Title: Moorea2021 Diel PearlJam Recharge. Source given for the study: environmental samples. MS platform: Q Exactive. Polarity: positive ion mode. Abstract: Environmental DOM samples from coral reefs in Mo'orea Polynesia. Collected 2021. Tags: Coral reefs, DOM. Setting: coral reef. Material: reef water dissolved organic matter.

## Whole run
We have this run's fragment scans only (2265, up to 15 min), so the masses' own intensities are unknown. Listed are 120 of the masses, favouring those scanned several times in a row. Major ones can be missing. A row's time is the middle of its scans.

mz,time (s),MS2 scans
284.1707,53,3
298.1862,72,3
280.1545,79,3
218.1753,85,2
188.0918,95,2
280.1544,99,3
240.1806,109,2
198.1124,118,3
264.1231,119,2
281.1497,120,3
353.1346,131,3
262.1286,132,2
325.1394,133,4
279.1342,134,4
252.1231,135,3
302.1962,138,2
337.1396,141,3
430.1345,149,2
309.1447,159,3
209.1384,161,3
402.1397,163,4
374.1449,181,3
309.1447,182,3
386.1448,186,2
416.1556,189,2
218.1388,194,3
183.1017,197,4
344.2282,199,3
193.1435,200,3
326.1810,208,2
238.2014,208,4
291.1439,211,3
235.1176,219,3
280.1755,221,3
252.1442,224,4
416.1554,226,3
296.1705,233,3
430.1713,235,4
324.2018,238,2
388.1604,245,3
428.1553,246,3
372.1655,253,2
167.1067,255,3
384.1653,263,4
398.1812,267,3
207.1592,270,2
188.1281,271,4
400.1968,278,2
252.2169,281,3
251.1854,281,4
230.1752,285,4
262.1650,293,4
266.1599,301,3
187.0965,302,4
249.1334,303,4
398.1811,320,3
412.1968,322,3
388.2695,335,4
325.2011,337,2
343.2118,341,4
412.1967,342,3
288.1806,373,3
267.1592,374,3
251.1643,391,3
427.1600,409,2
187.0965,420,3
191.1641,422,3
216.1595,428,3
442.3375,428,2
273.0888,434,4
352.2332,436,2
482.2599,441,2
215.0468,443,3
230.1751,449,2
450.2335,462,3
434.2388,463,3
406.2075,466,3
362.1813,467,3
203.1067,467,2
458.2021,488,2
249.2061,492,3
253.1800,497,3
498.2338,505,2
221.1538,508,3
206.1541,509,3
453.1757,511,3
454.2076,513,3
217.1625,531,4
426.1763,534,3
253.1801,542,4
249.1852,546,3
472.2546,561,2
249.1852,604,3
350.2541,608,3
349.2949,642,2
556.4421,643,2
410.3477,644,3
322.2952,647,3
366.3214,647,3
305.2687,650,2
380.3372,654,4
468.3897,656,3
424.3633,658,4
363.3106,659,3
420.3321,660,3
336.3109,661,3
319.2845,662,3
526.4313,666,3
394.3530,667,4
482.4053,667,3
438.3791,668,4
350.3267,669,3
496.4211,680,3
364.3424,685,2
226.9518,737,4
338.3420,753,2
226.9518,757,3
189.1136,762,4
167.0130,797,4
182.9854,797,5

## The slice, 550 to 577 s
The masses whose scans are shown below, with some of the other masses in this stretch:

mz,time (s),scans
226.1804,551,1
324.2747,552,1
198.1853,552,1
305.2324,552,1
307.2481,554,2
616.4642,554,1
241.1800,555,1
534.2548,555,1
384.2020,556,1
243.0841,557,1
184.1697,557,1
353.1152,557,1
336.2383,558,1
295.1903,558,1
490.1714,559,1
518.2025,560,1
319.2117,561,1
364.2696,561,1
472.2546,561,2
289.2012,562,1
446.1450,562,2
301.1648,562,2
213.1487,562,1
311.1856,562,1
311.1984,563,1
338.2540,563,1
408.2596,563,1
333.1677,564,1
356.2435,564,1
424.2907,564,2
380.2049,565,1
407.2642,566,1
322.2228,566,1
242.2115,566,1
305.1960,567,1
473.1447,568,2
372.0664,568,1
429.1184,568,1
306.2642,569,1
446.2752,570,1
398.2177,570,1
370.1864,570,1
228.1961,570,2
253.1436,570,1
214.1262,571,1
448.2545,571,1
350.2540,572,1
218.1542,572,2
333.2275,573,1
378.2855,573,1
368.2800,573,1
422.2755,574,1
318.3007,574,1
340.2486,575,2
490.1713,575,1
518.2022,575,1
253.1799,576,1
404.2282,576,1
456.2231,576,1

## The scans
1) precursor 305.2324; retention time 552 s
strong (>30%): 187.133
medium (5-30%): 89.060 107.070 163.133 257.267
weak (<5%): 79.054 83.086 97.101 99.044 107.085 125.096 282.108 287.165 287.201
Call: C16H33O5+; most likely C16H32O5 as [M+H]+. No structure assigned.
Possible structures for C16H32O5 [M+H]+ (probability): CCCCOCCOCCOC(=O)CCCCCCCO (in silico) 0.13; other 0.87
Peak formulas, by exact mass: 89.060 C4H9O2+; 97.101 C7H13+; 107.070 C4H11O3+; 163.133 C8H19O3+; 187.133 C10H19O3+

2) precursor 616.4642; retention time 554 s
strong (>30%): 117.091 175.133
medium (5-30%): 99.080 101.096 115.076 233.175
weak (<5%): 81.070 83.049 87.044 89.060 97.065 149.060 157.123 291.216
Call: [M+NH4]+ of C30H62O11: PPG (10), CC(O)COC(C)COC(C)COC(C)COC(C)COC(C)COC(C)COC(C)COC(C)COC(C)CO, or an isomer much like it.
Possible structures for C30H62O11 [M+NH4]+ (probability): PPG (10), CC(O)COC(C)COC(C)COC(C)COC(C)COC(C)COC(C)COC(C)COC(C)COC(C)CO 0.48; CC(O)COC(C)COC(C)COC(C)COC(C)COCC(C)OCC(C)OCC(C)OCC(C)OCC(C)O 0.10; other 0.42
Peak formulas, by exact mass: 97.065 C6H9O+; 99.080 C6H11O+; 101.096 C6H13O+; 115.076 C6H11O2+; 117.091 C6H13O2+; 175.133 C9H19O3+; 233.175 C12H25O4+; 291.216 C15H31O5+

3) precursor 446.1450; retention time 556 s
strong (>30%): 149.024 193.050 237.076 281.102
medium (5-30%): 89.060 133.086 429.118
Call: C22H24NO9+; most likely C22H20O9 as [M+NH4]+. No structure assigned.
Possible structures for C22H20O9 [M+NH4]+ (probability): O=C1OCCOCCOC(=O)c2ccccc2C(=O)OCCOC(=O)c2ccccc21 0.46; O=C1OCCOCCOC(=O)c2ccc(cc2)C(=O)OCCOC(=O)c2ccc1cc2 0.20; other 0.34
Peak formulas, by exact mass: 89.060 C4H9O2+; 133.086 C6H13O3+; 149.024 C8H5O3+; 193.050 C10H9O4+; 237.076 C12H13O5+; 281.102 C14H17O6+; 429.118 C22H21O9+

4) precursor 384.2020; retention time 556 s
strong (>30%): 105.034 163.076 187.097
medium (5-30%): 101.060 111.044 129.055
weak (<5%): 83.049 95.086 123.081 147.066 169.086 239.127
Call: C19H30NO7+; most likely C19H26O7 as [M+NH4]+. No structure assigned.
Peak formulas, by exact mass: 101.060 C5H9O2+; 105.034 C7H5O+; 111.044 C6H7O2+; 129.055 C6H9O3+; 163.076 C10H11O2+; 169.086 C9H13O3+; 187.097 C9H15O4+

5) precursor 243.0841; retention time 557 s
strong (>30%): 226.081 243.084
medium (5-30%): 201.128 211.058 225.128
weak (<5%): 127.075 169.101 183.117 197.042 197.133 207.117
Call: C15H15OS+; most likely C15H14OS as [M+H]+. No structure assigned.
Possible structures for C15H14OS [M+H]+ (probability): 9,9-dimethylthioxanthene 10-oxide, CC1(C)c2ccccc2S(=O)c2ccccc21 0.10; 2,7-dimethyl-9H-thioxanthene 10-oxide, Cc1ccc2c(c1)Cc1cc(C)ccc1S2=O 0.07; 2-ethyl-8-methyldibenzothiophene 5-oxide, CCc1ccc2c(c1)-c1cc(C)ccc1S2=O 0.04; 1,2-dimethyl-9H-thioxanthene 10-oxide, Cc1ccc2c(c1C)Cc1ccccc1S2=O 0.04; other 0.75
Peak formulas, by exact mass: 183.117 C14H15+; 211.058 C14H11S+; 226.081 C15H14S+•; 243.084 C15H15OS+ (precursor)

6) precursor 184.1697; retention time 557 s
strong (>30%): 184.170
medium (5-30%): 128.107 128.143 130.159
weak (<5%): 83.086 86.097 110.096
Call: C11H22NO+; most likely C11H21NO as [M+H]+. No structure assigned.
Possible structures for C11H21NO [M+H]+ (probability): N,N-dibutylprop-2-enamide, C=CC(=O)N(CCCC)CCCC 0.14; other 0.86
Peak formulas, by exact mass: 128.107 C7H14NO+; 128.143 C8H18N+; 130.159 C8H20N+; 184.170 C11H22NO+ (precursor)

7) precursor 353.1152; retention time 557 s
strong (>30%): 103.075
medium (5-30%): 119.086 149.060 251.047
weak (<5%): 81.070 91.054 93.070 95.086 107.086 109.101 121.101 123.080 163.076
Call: Best ion formula, uncertain: C17H22O6P+. A better scan would help confirm this.
Possible structures for C17H21O6P [M+H]+ (probability): COCCOCCOP(=O)(Oc1ccccc1)Oc1ccccc1 (in silico) 0.12; other 0.88
Peak formulas, by exact mass: 103.075 C5H11O2+; 119.086 C9H11+; 149.060 C9H9O2+; 251.047 C12H12O4P+

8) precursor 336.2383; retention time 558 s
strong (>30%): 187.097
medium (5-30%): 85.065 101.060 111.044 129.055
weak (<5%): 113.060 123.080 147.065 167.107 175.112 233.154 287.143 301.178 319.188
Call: C16H34NO6+; most likely C16H30O6 as [M+NH4]+. No structure assigned. Much of the strong signal is not assigned to this ion.

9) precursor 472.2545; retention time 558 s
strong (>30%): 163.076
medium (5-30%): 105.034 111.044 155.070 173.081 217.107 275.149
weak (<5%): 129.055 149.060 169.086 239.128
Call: C23H38NO9+; most likely C23H34O9 as [M+NH4]+. No structure assigned. Class: Benzene and substituted derivatives.
Peak formulas, by exact mass: 105.034 C7H5O+; 111.044 C6H7O2+; 155.070 C8H11O3+; 163.076 C10H11O2+; 173.081 C8H13O4+; 217.107 C10H17O5+; 275.149 C13H23O6+

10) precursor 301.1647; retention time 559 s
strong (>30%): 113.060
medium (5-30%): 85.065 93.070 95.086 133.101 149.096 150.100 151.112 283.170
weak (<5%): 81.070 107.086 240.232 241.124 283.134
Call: Best ion formula, uncertain: C15H25O6+. A better scan would help confirm this.
Possible structures for C15H24O6 [M+H]+ (probability): CCC(=O)OC1CC2CC(OC(=O)CO)C1(C)OC2(C)C 0.07; CC(=O)COC1CC2CC(OCC(=O)O)C1(C)OC2(C)C 0.03; other 0.90
Peak formulas, by exact mass: 81.070 C6H9+; 85.065 C5H9O+; 93.070 C7H9+; 95.086 C7H11+; 107.086 C8H11+; 113.060 C6H9O2+; 133.101 C10H13+; 149.096 C10H13O+; 151.112 C10H15O+

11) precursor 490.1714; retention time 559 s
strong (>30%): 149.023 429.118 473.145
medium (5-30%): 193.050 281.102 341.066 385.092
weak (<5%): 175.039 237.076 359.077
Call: C24H28NO10+; most likely C24H24O10 as [M+NH4]+. No structure assigned.
Possible structures for C24H24O10 [M+NH4]+ (probability): O=C1OCCOCCOC(=O)c2ccc(cc2)C(=O)OCCOCCOC(=O)c2ccc1cc2 0.22; O=C1OCCOCCOC(=O)c2cccc(c2)C(=O)OCCOCCOC(=O)c2cccc1c2 0.13; O=C1OCCOCCOC(=O)c2ccccc2C(=O)OCCOCCOC(=O)c2ccccc21 0.05; other 0.60
Peak formulas, by exact mass: 149.023 C8H5O3+; 193.050 C10H9O4+; 237.076 C12H13O5+; 281.102 C14H17O6+; 341.066 C18H13O7+; 385.092 C20H17O8+; 429.118 C22H21O9+; 473.145 C24H25O10+

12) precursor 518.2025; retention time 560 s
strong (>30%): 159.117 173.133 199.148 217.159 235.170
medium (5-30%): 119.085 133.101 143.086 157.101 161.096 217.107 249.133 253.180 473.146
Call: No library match. Formula candidates: C26H32NO10+, score 0.88. Under C26H32NO10+: assigned ions: 473.146 C24H25O10+, 253.180 C15H25O3+, 249.133 C11H21O6+, 235.170 C15H23O2+, 217.159 C15H21O+, 217.107 C10H17O5+, 199.148 C15H19+, 173.133 C13H17+, 161.096 C11H13O+, 159.117 C12H15+, 157.101 C12H13+, 143.086 C11H11+, 133.101 C10H13+, 119.085 C9H11+. Neutral losses: C2H7N to 473.146.

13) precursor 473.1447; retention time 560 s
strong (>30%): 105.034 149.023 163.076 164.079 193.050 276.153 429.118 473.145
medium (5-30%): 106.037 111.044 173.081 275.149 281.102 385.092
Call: [M+H]+ of C24H24O10; a weak lead is O=C1OCCOCCOC(=O)c2ccc(cc2)C(=O)OCCOCCOC(=O)c2ccc1cc2 or something close to it.
Possible structures for C24H24O10 [M+H]+ (probability): O=C1OCCOCCOC(=O)c2ccc(cc2)C(=O)OCCOCCOC(=O)c2ccc1cc2 0.26; O=C1OCCOCCOC(=O)c2ccccc2C(=O)OCCOCCOC(=O)c2ccccc21 0.06; other 0.68
Peak formulas, by exact mass: 105.034 C7H5O+; 111.044 C6H7O2+; 149.023 C8H5O3+; 163.076 C10H11O2+; 173.081 C8H13O4+; 193.050 C10H9O4+; 281.102 C14H17O6+; 385.092 C20H17O8+; 429.118 C22H21O9+; 473.145 C24H25O10+ (precursor)

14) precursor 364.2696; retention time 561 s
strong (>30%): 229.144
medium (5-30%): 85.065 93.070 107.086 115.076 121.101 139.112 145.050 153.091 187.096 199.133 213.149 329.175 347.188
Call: C18H38NO6+; most likely C18H34O6 as [M+NH4]+. No structure assigned.

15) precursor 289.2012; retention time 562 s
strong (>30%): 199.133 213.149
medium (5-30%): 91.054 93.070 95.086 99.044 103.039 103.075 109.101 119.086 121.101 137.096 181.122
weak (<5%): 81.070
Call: C15H29O5+; most likely C15H28O5 as [M+H]+. No structure assigned.
Peak formulas, by exact mass: 81.070 C6H9+; 91.054 C7H7+; 93.070 C7H9+; 95.086 C7H11+; 99.044 C5H7O2+; 103.039 C4H7O3+; 103.075 C5H11O2+; 109.101 C8H13+; 119.086 C9H11+; 121.101 C9H13+; 137.096 C9H13O+; 199.133 C11H19O3+; 213.149 C12H21O3+

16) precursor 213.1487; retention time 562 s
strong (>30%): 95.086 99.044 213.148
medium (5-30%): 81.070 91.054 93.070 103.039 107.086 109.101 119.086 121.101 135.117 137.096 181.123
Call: Composition C12H21O3+; not identified further.
Peak formulas, by exact mass: 81.070 C6H9+; 91.054 C7H7+; 93.070 C7H9+; 95.086 C7H11+; 99.044 C5H7O2+; 103.039 C4H7O3+; 107.086 C8H11+; 109.101 C8H13+; 119.086 C9H11+; 121.101 C9H13+; 135.117 C10H15+; 137.096 C9H13O+; 181.123 C11H17O2+; 213.148 C12H21O3+ (precursor)

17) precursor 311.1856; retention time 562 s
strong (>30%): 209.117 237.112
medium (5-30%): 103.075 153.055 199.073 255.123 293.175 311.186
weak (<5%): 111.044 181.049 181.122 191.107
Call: Best ion formula, uncertain: C17H27O5+.
Peak formulas, by exact mass: 103.075 C5H11O2+; 153.055 C8H9O3+; 181.049 C9H9O4+; 191.107 C12H15O2+; 209.117 C12H17O3+; 237.112 C13H17O4+; 255.123 C13H19O5+; 293.175 C17H25O4+; 311.186 C17H27O5+ (precursor)

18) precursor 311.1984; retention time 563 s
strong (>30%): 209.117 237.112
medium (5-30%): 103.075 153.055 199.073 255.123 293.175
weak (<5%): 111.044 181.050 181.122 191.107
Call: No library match. No confident formula. By mass alone: 153.055 C8H9O3+, 103.075 C5H11O2+.

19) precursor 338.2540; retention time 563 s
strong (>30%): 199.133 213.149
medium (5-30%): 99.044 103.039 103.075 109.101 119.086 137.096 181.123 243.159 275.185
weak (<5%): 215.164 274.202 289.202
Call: C16H36NO6+; most likely C16H32O6 as [M+NH4]+. No structure assigned. Much of the strong signal is not assigned to this ion.

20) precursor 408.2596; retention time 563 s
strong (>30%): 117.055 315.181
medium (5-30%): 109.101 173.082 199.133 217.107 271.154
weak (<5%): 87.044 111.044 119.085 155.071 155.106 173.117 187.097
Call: C19H38NO8+; most likely C19H34O8 as [M+NH4]+. No structure assigned.
Peak formulas, by exact mass: 87.044 C4H7O2+; 109.101 C8H13+; 117.055 C5H9O3+; 173.082 C8H13O4+; 173.117 C9H17O3+; 199.133 C11H19O3+; 217.107 C10H17O5+; 315.181 C16H27O6+

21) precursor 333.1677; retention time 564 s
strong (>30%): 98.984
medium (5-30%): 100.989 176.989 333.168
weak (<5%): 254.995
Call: C17H26NaO5+; most likely C17H26O5 as [M+Na]+. No structure assigned. A better scan would help confirm this.

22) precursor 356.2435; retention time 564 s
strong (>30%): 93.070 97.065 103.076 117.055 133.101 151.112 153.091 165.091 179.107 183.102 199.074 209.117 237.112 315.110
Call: Best ion formula, uncertain: C19H34NO5+. A better scan would help confirm this.
Peak formulas, by exact mass: 93.070 C7H9+; 97.065 C6H9O+; 103.076 C5H11O2+; 117.055 C5H9O3+; 133.101 C10H13+; 151.112 C10H15O+; 153.091 C9H13O2+; 165.091 C10H13O2+; 179.107 C11H15O2+; 183.102 C10H15O3+; 209.117 C12H17O3+

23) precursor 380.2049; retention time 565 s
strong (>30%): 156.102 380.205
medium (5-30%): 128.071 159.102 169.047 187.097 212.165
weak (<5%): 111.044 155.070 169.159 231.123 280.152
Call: C18H31NNaO6+; most likely C18H31NO6 as [M+Na]+. No structure assigned.
Peak formulas, by exact mass: 128.071 C6H10NO2+; 155.070 C8H11O3+; 156.102 C8H14NO2+; 159.102 C8H15O3+; 169.047 C6H10NaO4+; 187.097 C9H15O4+; 212.165 C12H22NO2+; 280.152 C13H23NNaO4+; 380.205 C18H31NNaO6+ (precursor)

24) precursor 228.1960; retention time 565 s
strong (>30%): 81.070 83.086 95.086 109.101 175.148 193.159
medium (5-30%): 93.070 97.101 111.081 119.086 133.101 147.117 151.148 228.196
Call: Composition C13H26NO2+; not identified further.
Peak formulas, by exact mass: 81.070 C6H9+; 83.086 C6H11+; 93.070 C7H9+; 95.086 C7H11+; 97.101 C7H13+; 109.101 C8H13+; 111.081 C7H11O+; 119.086 C9H11+; 133.101 C10H13+; 147.117 C11H15+; 151.148 C11H19+; 175.148 C13H19+; 193.159 C13H21O+; 228.196 C13H26NO2+ (precursor)

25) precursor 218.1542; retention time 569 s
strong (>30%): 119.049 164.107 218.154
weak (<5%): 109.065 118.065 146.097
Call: C14H20NO+; most likely C14H19NO as [M+H]+. No structure assigned.
Peak formulas, by exact mass: 119.049 C8H7O+; 164.107 C10H14NO+; 218.154 C14H20NO+ (precursor)

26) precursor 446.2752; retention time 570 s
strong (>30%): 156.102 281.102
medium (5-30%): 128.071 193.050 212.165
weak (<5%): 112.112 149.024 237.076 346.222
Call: Composition C22H40NO8+; not identified further. A better scan would help confirm this.
Peak formulas, by exact mass: 149.024 C8H5O3+; 156.102 C8H14NO2+; 193.050 C10H9O4+; 212.165 C12H22NO2+; 237.076 C12H13O5+; 346.222 C17H32NO6+

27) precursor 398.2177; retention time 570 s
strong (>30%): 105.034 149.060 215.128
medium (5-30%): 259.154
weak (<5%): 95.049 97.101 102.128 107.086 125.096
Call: C20H32NO7+; most likely C20H28O7 as [M+NH4]+. No structure assigned. Class: Benzene and substituted derivatives.
Possible structures for C20H28O7 [M+NH4]+ (probability): O=C(O)CCCCCCCC(=O)OCCOCCOC(=O)c1ccccc1 (in silico) 0.14; other 0.86
Peak formulas, by exact mass: 105.034 C7H5O+; 125.096 C8H13O+; 149.060 C9H9O2+; 215.128 C11H19O4+; 259.154 C13H23O5+

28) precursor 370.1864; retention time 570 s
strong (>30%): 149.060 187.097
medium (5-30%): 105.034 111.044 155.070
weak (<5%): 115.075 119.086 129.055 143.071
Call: C18H28NO7+; most likely C18H24O7 as [M+NH4]+. No structure assigned.
Peak formulas, by exact mass: 105.034 C7H5O+; 111.044 C6H7O2+; 149.060 C9H9O2+; 155.070 C8H11O3+; 187.097 C9H15O4+

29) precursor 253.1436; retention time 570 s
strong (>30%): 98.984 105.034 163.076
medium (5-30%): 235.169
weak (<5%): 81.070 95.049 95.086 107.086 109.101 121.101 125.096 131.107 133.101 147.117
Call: C14H21O4+; most likely C14H20O4 as [M+H]+. No structure assigned.
Peak formulas, by exact mass: 105.034 C7H5O+; 163.076 C10H11O2+

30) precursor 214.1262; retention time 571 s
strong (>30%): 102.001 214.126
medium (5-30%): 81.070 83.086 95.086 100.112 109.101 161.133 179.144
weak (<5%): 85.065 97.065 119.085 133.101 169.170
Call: [M+H]+ of C11H19NOS, probably Octhilinone, CCCCCCCCn1sccc1=O.
Possible structures for C11H19NOS [M+H]+ (probability): Octhilinone, CCCCCCCCn1sccc1=O 0.87; other 0.13
Peak formulas, by exact mass: 81.070 C6H9+; 83.086 C6H11+; 95.086 C7H11+; 100.112 C6H14N+; 102.001 C3H4NOS+; 109.101 C8H13+; 214.126 C11H20NOS+ (precursor)

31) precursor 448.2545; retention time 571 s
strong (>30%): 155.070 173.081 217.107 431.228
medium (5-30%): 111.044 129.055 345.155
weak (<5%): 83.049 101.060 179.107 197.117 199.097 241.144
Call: C21H38NO9+; most likely C21H34O9 as [M+NH4]+. No structure assigned.
Peak formulas, by exact mass: 101.060 C5H9O2+; 111.044 C6H7O2+; 129.055 C6H9O3+; 155.070 C8H11O3+; 173.081 C8H13O4+; 217.107 C10H17O5+; 345.155 C16H25O8+; 431.228 C21H35O9+

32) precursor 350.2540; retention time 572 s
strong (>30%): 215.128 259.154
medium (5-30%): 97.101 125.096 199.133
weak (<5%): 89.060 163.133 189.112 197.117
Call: Composition C17H36NO6+; not identified further. Much of the strong signal is not assigned to this ion.

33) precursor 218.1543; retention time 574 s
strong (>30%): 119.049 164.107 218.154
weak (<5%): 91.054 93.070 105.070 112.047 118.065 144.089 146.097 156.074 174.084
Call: C14H20NO+; most likely C14H19NO as [M+H]+. No structure assigned.
Peak formulas, by exact mass: 118.065 C8H8N+; 119.049 C8H7O+; 146.097 C10H12N+; 164.107 C10H14NO+; 218.154 C14H20NO+ (precursor)

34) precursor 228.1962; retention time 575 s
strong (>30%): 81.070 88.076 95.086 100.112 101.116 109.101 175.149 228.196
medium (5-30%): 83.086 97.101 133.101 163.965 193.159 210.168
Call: Composition C13H26NO2+; not identified further.
Peak formulas, by exact mass: 81.070 C6H9+; 83.086 C6H11+; 88.076 C4H10NO+; 95.086 C7H11+; 97.101 C7H13+; 100.112 C6H14N+; 109.101 C8H13+; 133.101 C10H13+; 175.149 C13H19+; 193.159 C13H21O+; 228.196 C13H26NO2+ (precursor)

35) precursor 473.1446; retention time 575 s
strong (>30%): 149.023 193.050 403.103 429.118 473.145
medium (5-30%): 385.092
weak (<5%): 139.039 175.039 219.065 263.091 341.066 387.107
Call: Composition C24H25O10+; not identified further.
Peak formulas, by exact mass: 149.023 C8H5O3+; 175.039 C10H7O3+; 193.050 C10H9O4+; 341.066 C18H13O7+; 385.092 C20H17O8+; 403.103 C20H19O9+; 429.118 C22H21O9+; 473.145 C24H25O10+ (precursor)

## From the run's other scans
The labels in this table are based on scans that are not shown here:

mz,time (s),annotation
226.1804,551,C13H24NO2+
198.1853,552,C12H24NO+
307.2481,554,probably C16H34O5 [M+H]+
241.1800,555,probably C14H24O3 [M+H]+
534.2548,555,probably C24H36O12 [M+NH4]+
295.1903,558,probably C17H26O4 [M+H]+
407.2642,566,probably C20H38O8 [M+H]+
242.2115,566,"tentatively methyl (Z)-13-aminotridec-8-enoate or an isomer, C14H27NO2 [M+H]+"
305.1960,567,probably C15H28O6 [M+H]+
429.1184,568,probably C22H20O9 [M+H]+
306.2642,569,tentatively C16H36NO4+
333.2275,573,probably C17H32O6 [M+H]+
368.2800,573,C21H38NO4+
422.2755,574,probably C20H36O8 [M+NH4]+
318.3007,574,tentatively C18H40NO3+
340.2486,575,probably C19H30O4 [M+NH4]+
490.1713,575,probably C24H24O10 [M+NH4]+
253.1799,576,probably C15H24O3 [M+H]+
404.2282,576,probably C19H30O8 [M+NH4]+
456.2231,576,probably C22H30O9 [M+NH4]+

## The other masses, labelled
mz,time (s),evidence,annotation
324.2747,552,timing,probably [M+NH4]+ of the molecule that gives 307.2481 (C16H34O5)
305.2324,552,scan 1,probably C16H32O5 [M+H]+
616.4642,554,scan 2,"PPG (10) or an isomer, C30H62O11 [M+NH4]+, usually a lab contaminant"
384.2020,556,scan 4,probably C19H26O7 [M+NH4]+
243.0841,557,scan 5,probably C15H14OS [M+H]+
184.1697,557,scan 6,probably C11H21NO [M+H]+
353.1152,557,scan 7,tentatively C17H22O6P+
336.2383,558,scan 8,probably C16H30O6 [M+NH4]+ (the spectrum may be mixed)
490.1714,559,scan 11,probably C24H24O10 [M+NH4]+
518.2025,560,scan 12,no label
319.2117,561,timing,probably [M+H]+ of the molecule that gives 336.2383 (C16H30O6)
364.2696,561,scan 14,probably C18H34O6 [M+NH4]+
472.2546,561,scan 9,probably C23H34O9 [M+NH4]+
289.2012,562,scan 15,probably C15H28O5 [M+H]+
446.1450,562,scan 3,probably C22H20O9 [M+NH4]+
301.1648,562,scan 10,tentatively C15H25O6+
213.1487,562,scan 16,C12H21O3+
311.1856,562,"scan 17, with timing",probably [M+H]+ of the molecule that gives 333.1677 (C17H26O5)
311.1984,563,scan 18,no label
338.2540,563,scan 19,probably C16H32O6 [M+NH4]+ (the spectrum may be mixed)
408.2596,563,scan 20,probably C19H34O8 [M+NH4]+
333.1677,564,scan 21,probably C17H26O5 [M+Na]+
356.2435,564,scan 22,tentatively C19H34NO5+
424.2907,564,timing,probably [M+NH4]+ of the molecule that gives 407.2642 (C20H38O8)
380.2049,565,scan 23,probably C18H31NO6 [M+Na]+
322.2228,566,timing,probably [M+NH4]+ of the molecule that gives 305.1960 (C15H28O6)
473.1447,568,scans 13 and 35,"tentatively O=C1OCCOCCOC(=O)c2ccc(cc2)C(=O)OCCOCCOC(=O)c2ccc1cc2 or an isomer, C24H24O10 [M+H]+, usually a lab contaminant"
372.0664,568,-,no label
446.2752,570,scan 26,probably C22H40NO8+
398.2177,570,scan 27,probably C20H28O7 [M+NH4]+
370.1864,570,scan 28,probably C18H24O7 [M+NH4]+
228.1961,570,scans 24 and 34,C13H26NO2+
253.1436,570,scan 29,probably C14H20O4 [M+H]+
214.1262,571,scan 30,"likely Octhilinone, C11H19NOS [M+H]+, usually a lab contaminant"
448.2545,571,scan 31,probably C21H34O9 [M+NH4]+
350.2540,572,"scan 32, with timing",probably [M+NH4]+ of the molecule that gives 333.2275 (C17H32O6)
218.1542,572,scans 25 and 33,probably C14H19NO [M+H]+
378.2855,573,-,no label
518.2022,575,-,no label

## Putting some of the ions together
- At 554 s, 2 masses probably come from one molecule, C16H34O5: 307.2481 [M+H]+ and 324.2747 [M+NH4]+.
- At 558 s, 2 masses probably come from one molecule, C16H30O6: 336.2383 [M+NH4]+ and 319.2117 [M+H]+.
- At 564 s, 2 masses probably come from one molecule, C17H26O5: 333.1677 [M+Na]+ and 311.1856 [M+H]+.
- At 566 s, 2 masses probably come from one molecule, C20H38O8: 407.2642 [M+H]+ and 424.2907 [M+NH4]+.
- At 567 s, 2 masses probably come from one molecule, C15H28O6: 305.1960 [M+H]+ and 322.2228 [M+NH4]+.
- At 573 s, 2 masses probably come from one molecule, C17H32O6: 333.2275 [M+H]+ and 350.2540 [M+NH4]+.